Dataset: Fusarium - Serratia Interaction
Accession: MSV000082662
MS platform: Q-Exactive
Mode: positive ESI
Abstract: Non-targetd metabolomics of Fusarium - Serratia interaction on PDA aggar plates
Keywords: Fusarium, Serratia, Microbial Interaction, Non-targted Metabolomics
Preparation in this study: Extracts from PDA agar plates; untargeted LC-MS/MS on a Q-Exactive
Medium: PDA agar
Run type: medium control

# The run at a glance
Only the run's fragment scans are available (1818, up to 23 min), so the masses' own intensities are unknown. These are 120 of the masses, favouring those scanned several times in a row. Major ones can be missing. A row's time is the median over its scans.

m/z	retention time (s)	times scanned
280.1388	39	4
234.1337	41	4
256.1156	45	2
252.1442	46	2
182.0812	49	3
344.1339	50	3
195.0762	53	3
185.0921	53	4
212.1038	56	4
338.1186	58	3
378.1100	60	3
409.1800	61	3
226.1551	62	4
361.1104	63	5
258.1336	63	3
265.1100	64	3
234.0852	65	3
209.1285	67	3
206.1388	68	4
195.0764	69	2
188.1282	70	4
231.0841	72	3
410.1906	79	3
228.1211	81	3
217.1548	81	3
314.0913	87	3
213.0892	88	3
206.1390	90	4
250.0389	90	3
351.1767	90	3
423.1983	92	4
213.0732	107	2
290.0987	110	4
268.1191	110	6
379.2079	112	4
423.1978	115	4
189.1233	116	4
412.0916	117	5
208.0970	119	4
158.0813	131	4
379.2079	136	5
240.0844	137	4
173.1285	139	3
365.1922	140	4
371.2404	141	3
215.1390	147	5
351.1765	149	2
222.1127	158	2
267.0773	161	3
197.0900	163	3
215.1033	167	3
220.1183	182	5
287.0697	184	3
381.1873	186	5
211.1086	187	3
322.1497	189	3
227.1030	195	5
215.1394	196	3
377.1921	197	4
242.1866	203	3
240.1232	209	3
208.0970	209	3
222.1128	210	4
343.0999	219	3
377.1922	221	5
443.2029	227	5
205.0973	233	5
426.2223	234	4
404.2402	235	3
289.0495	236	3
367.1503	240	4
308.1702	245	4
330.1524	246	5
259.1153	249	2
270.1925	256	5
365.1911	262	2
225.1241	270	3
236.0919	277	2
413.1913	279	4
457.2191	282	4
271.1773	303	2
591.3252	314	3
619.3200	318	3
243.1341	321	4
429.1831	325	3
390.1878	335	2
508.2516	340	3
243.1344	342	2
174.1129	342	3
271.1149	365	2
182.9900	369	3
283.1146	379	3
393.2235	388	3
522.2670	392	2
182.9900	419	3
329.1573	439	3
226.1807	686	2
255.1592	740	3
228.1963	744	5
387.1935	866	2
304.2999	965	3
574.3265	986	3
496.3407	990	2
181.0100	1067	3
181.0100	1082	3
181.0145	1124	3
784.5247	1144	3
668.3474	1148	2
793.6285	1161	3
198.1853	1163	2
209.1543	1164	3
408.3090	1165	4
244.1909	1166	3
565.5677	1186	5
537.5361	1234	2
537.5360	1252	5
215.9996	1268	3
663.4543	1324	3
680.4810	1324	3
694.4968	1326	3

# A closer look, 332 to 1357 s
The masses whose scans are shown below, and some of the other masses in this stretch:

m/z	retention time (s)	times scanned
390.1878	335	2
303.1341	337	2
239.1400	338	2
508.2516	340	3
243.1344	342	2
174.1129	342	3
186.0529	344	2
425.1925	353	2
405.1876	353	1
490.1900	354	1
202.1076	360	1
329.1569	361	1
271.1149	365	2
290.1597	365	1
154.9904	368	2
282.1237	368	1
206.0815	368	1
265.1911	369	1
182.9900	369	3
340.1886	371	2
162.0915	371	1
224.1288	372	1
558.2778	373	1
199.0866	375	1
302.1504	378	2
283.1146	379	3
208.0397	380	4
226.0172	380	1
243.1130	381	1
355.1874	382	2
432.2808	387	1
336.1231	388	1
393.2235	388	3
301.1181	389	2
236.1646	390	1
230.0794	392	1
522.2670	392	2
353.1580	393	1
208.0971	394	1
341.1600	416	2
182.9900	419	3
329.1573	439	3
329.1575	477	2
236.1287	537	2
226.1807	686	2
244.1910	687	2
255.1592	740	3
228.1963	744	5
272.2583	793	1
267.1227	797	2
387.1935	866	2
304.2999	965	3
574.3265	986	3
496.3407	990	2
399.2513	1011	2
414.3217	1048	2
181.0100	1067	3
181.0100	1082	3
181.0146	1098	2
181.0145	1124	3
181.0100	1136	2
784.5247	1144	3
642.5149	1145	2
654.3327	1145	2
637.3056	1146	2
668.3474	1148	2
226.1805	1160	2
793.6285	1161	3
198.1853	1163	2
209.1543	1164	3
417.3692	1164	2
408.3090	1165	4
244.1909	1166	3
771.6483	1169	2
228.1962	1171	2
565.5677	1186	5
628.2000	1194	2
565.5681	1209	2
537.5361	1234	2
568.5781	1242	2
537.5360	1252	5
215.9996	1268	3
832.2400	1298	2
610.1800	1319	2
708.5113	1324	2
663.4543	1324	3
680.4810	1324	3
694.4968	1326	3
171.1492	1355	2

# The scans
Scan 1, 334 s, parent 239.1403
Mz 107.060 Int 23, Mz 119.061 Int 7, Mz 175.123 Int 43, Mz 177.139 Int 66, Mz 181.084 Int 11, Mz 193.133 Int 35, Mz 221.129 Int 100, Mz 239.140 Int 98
Mass differences fit H2O to 221.129, CH2O2 to 193.133, CH2O2 + H2O to 175.123. Ion C12H19N2O3+, likely [M+H]+ of C12H18N2O3; structure open.

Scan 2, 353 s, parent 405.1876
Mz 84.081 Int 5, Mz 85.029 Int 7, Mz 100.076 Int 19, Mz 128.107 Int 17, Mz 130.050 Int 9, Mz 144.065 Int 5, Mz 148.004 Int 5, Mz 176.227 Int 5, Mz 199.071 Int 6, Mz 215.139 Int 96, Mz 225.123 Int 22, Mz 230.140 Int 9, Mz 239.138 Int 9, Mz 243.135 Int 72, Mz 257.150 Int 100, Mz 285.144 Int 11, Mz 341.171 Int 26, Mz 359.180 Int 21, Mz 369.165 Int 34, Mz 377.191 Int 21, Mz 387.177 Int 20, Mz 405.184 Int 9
Ion C17H29N2O9+, likely [M+H]+ of C17H28N2O9; structure open.

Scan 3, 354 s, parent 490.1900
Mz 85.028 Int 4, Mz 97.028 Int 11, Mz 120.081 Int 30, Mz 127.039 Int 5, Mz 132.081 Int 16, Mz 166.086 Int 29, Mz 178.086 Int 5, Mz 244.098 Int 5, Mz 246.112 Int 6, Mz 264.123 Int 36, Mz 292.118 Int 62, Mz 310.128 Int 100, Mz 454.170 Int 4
Ion C21H32NO12+, likely [M+H]+ of C21H31NO12; structure open.
Ranked candidates for C21H31NO12 [M+H]+: O=C(O)C(Cc1ccccc1)NCC1(O)OCC(O)C(OC2OC(CO)C(O)C(O)C2O)C1O 24%; O=C(O)C(Cc1ccccc1)NCC1(O)OC(CO)C(OC2OC(CO)C(O)C(O)C2O)C1O (in silico) 6%; something else 70%

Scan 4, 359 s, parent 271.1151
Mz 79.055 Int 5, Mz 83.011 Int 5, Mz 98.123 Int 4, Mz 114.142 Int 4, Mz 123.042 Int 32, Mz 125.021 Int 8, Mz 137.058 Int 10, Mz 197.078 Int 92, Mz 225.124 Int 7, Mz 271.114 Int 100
Tentative composition C11H20NaO6+.

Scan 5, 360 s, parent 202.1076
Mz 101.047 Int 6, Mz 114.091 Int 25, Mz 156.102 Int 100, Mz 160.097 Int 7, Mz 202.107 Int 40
Ion C9H16NO4+, likely [M+H]+ of C9H15NO4; structure open.

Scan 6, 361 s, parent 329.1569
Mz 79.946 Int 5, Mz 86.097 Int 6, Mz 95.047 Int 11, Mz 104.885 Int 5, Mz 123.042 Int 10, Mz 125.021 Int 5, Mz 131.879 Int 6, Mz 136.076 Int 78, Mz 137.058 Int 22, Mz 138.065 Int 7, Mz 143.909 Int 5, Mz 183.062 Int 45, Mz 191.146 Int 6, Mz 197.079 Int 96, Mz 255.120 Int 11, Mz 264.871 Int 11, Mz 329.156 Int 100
Tentative composition C14H26NaO7+. A better scan would help confirm this.

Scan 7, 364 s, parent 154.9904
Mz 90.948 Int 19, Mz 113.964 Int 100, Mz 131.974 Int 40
Likely iron adduct ion: FeC4H7N2O+.

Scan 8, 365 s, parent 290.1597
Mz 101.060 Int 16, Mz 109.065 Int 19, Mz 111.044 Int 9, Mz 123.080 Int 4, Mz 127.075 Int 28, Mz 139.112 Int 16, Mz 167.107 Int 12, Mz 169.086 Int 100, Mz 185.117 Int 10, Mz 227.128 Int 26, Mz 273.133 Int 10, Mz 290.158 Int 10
Composition C13H24NO6+; not identified further.

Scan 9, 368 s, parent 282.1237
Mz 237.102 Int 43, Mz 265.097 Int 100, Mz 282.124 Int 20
Mass differences fit NH3 to 265.097, CH3NO to 237.102. Ion C16H16N3O2+, likely [M+H]+ of C16H15N3O2; structure open.
Ranked candidates for C16H15N3O2 [M+H]+: O=C1NC(=Cc2c[nH]c3ccccc23)C(=O)N2CCCC12 27%; something else 73%

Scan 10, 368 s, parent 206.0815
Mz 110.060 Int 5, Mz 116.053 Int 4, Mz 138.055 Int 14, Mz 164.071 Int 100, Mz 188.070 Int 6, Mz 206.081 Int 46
Ion C11H12NO3+, likely [M+H]+ of C11H11NO3; structure open.

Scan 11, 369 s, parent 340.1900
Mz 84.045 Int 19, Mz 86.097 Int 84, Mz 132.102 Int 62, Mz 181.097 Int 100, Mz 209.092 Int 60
Low-mass fragments fit 132.102 C6H14NO2+, 86.097 C5H12N+, 84.045 C4H6NO+.

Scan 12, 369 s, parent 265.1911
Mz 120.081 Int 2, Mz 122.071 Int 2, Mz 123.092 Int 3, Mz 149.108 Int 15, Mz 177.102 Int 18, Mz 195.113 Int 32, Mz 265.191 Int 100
Composition C15H25N2O2+; not identified further.

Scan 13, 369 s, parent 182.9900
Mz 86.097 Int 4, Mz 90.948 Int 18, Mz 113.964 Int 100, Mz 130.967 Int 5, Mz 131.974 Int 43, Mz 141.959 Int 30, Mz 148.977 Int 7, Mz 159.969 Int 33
Likely inorganic or metal-containing ion.

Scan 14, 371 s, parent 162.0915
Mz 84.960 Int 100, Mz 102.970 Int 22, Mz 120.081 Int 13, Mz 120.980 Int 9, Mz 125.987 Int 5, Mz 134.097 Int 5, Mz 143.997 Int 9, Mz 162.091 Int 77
Mass differences fit C2H2O to 120.081. Tentative composition C10H12NO+. Much of the strong signal is not assigned to this ion.

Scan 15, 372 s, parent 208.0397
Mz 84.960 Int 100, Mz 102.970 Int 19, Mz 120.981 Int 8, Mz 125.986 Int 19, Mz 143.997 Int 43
Likely calcium adduct ion: CaC7H10N3O2+.

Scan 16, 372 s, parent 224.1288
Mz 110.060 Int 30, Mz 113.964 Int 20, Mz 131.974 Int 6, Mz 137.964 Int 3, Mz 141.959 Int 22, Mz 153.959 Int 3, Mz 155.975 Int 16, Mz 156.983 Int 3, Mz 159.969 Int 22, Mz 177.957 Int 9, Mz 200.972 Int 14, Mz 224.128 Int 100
Tentative composition C12H18NO3+. A better scan would help confirm this.

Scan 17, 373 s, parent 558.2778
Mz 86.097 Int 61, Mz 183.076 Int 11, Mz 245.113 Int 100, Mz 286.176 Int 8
Composition C24H40N5O10+; not identified further.

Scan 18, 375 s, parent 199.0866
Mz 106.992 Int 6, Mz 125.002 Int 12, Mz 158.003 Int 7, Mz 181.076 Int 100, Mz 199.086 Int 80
Ion C12H11N2O+, likely [M+H]+ of C12H10N2O; structure open.
Ranked candidates for C12H10N2O [M+H]+: OCc1nccc2c1[nH]c1ccccc12 7%; 9H-pyrido[3,4-b]indol-3-ylmethanol, OCc1cc2c(cn1)[nH]c1ccccc12 5%; 4-Nitrosodiphenylamine, O=Nc1ccc(Nc2ccccc2)cc1 3%; something else 85%

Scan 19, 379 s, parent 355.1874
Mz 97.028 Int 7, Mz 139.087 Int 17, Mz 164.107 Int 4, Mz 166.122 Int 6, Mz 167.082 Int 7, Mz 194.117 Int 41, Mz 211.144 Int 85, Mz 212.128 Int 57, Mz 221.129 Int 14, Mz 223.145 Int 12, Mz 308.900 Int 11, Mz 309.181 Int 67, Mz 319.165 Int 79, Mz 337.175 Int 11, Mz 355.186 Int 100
Mass differences fit 2 H2O to 319.165, CH2O2 to 309.181, C5H8O4 to 223.145. Ion C17H27N2O6+, likely [M+H]+ of C17H26N2O6; structure open.
Ranked candidates for C17H26N2O6 [M+H]+: CC(C)CC1C(=O)N2CCCC2C2(O)OC(C(=O)O)(C(C)C)C(=O)N12 27%; something else 73%

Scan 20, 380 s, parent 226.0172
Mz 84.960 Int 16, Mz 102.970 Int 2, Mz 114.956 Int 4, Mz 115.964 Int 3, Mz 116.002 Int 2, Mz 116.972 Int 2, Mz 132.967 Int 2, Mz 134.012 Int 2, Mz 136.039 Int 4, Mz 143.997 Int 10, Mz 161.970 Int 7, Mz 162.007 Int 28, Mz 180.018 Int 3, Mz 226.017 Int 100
Likely calcium adduct ion: CaC3H12N3O4S+.

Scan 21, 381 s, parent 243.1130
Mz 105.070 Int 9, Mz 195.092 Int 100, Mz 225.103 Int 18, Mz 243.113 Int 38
Mass differences fit H2O to 225.103. [M+H]+ of C14H14N2O2; best candidate, uncertain: Fusarindole C, OCCC(O)c1nccc2c1[nH]c1ccccc12.
Ranked candidates for C14H14N2O2 [M+H]+: Fusarindole C, OCCC(O)c1nccc2c1[nH]c1ccccc12 67%; something else 33%

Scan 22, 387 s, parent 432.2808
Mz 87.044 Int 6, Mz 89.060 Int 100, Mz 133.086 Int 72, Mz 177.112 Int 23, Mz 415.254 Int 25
Mass differences fit NH3 to 415.254. Likely Nonaethylene glycol, OCCOCCOCCOCCOCCOCCOCCOCCOCCO (C18H38O10, [M+NH4]+). Likely class: Organooxygen compounds.
Ranked candidates for C18H38O10 [M+NH4]+: Nonaethylene glycol, OCCOCCOCCOCCOCCOCCOCCOCCOCCO 88%; something else 12%

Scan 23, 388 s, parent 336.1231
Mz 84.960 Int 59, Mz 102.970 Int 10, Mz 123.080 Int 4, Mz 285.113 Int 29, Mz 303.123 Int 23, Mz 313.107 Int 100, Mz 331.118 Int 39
Likely calcium adduct ion: CaC14H22N3O4+.

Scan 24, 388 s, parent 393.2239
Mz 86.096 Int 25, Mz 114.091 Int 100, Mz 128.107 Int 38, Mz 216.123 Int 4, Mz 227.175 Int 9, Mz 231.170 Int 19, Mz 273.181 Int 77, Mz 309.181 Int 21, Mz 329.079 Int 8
Mass differences fit C6H10O5 to 231.170. Ion C17H33N2O8+, likely [M+H]+ of C17H32N2O8; structure open.

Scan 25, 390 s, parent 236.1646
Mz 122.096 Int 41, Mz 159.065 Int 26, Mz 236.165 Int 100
Ion C14H22NO2+, likely [M+H]+ of C14H21NO2; structure open.

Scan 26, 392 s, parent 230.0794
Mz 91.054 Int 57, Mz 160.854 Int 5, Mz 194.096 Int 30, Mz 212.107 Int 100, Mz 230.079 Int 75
Composition C11H13NNaO3+; not identified further. Another ion of the same compound would help confirm this.

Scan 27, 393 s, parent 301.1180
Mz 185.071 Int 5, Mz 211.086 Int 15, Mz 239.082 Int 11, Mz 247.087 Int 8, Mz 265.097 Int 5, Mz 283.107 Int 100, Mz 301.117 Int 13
Mass differences fit H2O to 283.107. [M+H]+ of C16H16N2O4; best candidate, uncertain: 3,4,5-trihydroxy-1-(9H-pyrido[3,4-b]indol-1-yl)pentan-1-one, O=C(CC(O)C(O)CO)c1nccc2c1[nH]c1ccccc12.
Ranked candidates for C16H16N2O4 [M+H]+: 3,4,5-trihydroxy-1-(9H-pyrido[3,4-b]indol-1-yl)pentan-1-one, O=C(CC(O)C(O)CO)c1nccc2c1[nH]c1ccccc12 64%; 3,4,5-trihydroxy-2-(9H-pyrido[3,4-b]indol-1-yl)pentanal, O=CC(c1nccc2c1[nH]c1ccccc12)C(O)C(O)CO 3%; something else 33%

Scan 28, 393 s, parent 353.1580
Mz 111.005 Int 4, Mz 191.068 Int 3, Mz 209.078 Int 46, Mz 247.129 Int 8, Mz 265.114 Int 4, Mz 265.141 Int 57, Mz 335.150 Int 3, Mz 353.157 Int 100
Ion C16H26NaO7+, likely [M+Na]+ of C16H26O7; structure open.

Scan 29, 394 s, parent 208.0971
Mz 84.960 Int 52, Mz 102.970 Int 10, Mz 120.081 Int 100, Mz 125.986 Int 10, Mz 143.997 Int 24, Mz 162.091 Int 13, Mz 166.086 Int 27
N-acetylphenylalanine, CC(=O)NC(Cc1ccccc1)C(=O)O; C11H13NO3, [M+H]+. No standard was run. Likely class: Carboxylic acids and derivatives.
Ranked candidates for C11H13NO3 [M+H]+: N-acetylphenylalanine, CC(=O)NC(Cc1ccccc1)C(=O)O 93%; something else 7%

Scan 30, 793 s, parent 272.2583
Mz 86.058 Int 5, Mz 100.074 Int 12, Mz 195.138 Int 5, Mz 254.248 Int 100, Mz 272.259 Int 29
Mass differences fit H2O to 254.248. Formula candidates: C16H34NO2+, score 0.92. The first would be C16H33NO2 as [M+H]+.

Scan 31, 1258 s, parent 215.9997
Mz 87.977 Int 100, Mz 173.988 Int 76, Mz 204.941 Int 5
Likely inorganic or metal-containing ion.

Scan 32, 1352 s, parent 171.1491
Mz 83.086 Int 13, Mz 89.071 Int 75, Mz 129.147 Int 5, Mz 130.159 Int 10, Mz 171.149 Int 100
Ion C9H19N2O+, likely [M+H]+ of C9H18N2O; structure open.

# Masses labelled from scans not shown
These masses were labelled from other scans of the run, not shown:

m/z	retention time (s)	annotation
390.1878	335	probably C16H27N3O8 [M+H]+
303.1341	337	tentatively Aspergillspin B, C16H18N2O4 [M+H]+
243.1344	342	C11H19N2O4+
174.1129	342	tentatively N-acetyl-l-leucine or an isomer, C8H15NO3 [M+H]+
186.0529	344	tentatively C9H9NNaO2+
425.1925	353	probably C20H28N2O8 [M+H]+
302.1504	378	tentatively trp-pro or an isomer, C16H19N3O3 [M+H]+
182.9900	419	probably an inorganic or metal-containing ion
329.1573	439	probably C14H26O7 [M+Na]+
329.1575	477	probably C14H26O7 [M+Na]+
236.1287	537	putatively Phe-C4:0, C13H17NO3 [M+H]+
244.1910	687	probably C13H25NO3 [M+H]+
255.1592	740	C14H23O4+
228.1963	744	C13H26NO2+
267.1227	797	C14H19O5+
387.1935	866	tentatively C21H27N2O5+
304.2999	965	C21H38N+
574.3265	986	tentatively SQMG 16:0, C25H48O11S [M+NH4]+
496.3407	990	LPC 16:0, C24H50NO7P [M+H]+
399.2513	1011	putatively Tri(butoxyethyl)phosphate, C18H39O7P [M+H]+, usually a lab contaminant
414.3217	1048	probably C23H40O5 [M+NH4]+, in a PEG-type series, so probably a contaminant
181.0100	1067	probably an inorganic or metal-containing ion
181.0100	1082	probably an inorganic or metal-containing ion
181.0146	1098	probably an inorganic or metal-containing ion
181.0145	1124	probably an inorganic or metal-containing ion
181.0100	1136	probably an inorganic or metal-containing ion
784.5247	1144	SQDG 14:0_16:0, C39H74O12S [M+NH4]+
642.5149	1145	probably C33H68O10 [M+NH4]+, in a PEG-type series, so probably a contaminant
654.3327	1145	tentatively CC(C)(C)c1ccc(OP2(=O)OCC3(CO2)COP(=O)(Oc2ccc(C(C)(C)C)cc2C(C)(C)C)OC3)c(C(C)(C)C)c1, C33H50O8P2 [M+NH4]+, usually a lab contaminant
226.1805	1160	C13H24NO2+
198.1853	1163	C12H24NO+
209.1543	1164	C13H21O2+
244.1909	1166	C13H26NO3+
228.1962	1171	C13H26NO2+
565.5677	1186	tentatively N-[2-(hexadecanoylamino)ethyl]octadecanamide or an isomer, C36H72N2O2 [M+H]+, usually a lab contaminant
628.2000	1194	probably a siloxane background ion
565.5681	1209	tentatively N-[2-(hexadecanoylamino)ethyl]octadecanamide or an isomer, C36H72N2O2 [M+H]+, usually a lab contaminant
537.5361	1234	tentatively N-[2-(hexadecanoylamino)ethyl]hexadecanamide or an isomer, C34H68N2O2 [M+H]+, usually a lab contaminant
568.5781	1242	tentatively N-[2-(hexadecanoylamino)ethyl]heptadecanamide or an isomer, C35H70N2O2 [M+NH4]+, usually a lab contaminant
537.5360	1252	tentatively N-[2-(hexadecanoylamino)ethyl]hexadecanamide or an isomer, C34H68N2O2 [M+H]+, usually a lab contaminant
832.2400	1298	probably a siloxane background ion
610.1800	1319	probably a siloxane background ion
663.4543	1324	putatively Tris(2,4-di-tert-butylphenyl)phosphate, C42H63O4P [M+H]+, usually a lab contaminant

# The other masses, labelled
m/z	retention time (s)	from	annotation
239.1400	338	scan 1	probably C12H18N2O3 [M+H]+
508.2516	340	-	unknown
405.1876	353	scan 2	probably C17H28N2O9 [M+H]+
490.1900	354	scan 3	probably C21H31NO12 [M+H]+
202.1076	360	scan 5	probably C9H15NO4 [M+H]+
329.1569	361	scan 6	tentatively C14H26NaO7+
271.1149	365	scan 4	tentatively C11H20NaO6+
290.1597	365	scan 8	C13H24NO6+
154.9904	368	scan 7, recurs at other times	probably an iron adduct ion (perhaps background, or a peak's tail)
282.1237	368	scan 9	probably C16H15N3O2 [M+H]+
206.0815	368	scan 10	probably C11H11NO3 [M+H]+
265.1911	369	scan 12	C15H25N2O2+
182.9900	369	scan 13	probably an inorganic or metal-containing ion
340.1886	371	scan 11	unknown
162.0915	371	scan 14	tentatively C10H12NO+ (the spectrum may be mixed)
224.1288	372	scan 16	tentatively C12H18NO3+
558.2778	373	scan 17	C24H40N5O10+
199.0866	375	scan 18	probably C12H10N2O [M+H]+
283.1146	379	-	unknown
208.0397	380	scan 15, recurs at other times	probably a calcium adduct ion (perhaps background, or a peak's tail)
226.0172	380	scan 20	probably a calcium adduct ion
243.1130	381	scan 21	tentatively Fusarindole C, C14H14N2O2 [M+H]+
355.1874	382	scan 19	probably C17H26N2O6 [M+H]+
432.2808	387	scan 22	likely Nonaethylene glycol, C18H38O10 [M+NH4]+, usually a lab contaminant
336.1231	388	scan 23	probably a calcium adduct ion
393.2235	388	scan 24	probably C17H32N2O8 [M+H]+
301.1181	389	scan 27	tentatively 3,4,5-trihydroxy-1-(9H-pyrido[3,4-b]indol-1-yl)pentan-1-one, C16H16N2O4 [M+H]+
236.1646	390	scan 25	probably C14H21NO2 [M+H]+
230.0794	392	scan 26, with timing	probably [M+Na]+ of the molecule that gives 208.0971 (N-acetylphenylalanine)
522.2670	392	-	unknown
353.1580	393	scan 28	probably C16H26O7 [M+Na]+
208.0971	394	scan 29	N-acetylphenylalanine, C11H13NO3 [M+H]+
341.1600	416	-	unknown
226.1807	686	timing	probably [M+H-H2O]+ of the molecule that gives 244.1910 (C13H25NO3)
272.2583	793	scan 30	unknown
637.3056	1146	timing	probably [M+H]+ of the molecule that gives 654.3327 (C33H50O8P2), usually a lab contaminant
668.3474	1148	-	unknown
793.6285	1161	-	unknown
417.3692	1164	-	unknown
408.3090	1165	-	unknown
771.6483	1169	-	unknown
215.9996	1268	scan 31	probably an inorganic or metal-containing ion
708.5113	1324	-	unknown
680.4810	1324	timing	probably [M+NH4]+ of the molecule that gives 663.4543 (putatively Tris(2,4-di-tert-butylphenyl)phosphate), usually a lab contaminant
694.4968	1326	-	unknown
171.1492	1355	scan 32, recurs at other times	probably C9H18N2O [M+H]+ (perhaps background, or a peak's tail)

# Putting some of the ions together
- At 394 s, 2 masses probably come from one molecule, N-acetylphenylalanine (C11H13NO3): 208.0971 [M+H]+ and 230.0794 [M+Na]+.
- At 687 s, 2 masses probably come from one molecule, C13H25NO3: 244.1910 [M+H]+ and 226.1807 [M+H-H2O]+.
- At 1145 s, 2 masses probably come from one molecule, tentatively CC(C)(C)c1ccc(OP2(=O)OCC3(CO2)COP(=O)(Oc2ccc(C(C)(C)C)cc2C(C)(C)C)OC3)c(C(C)(C)C)c1 (C33H50O8P2), usually a lab contaminant: 654.3327 [M+NH4]+ and 637.3056 [M+H]+.
- At 1324 s, 2 masses probably come from one molecule, putatively Tris(2,4-di-tert-butylphenyl)phosphate (C42H63O4P), usually a lab contaminant: 663.4543 [M+H]+ and 680.4810 [M+NH4]+.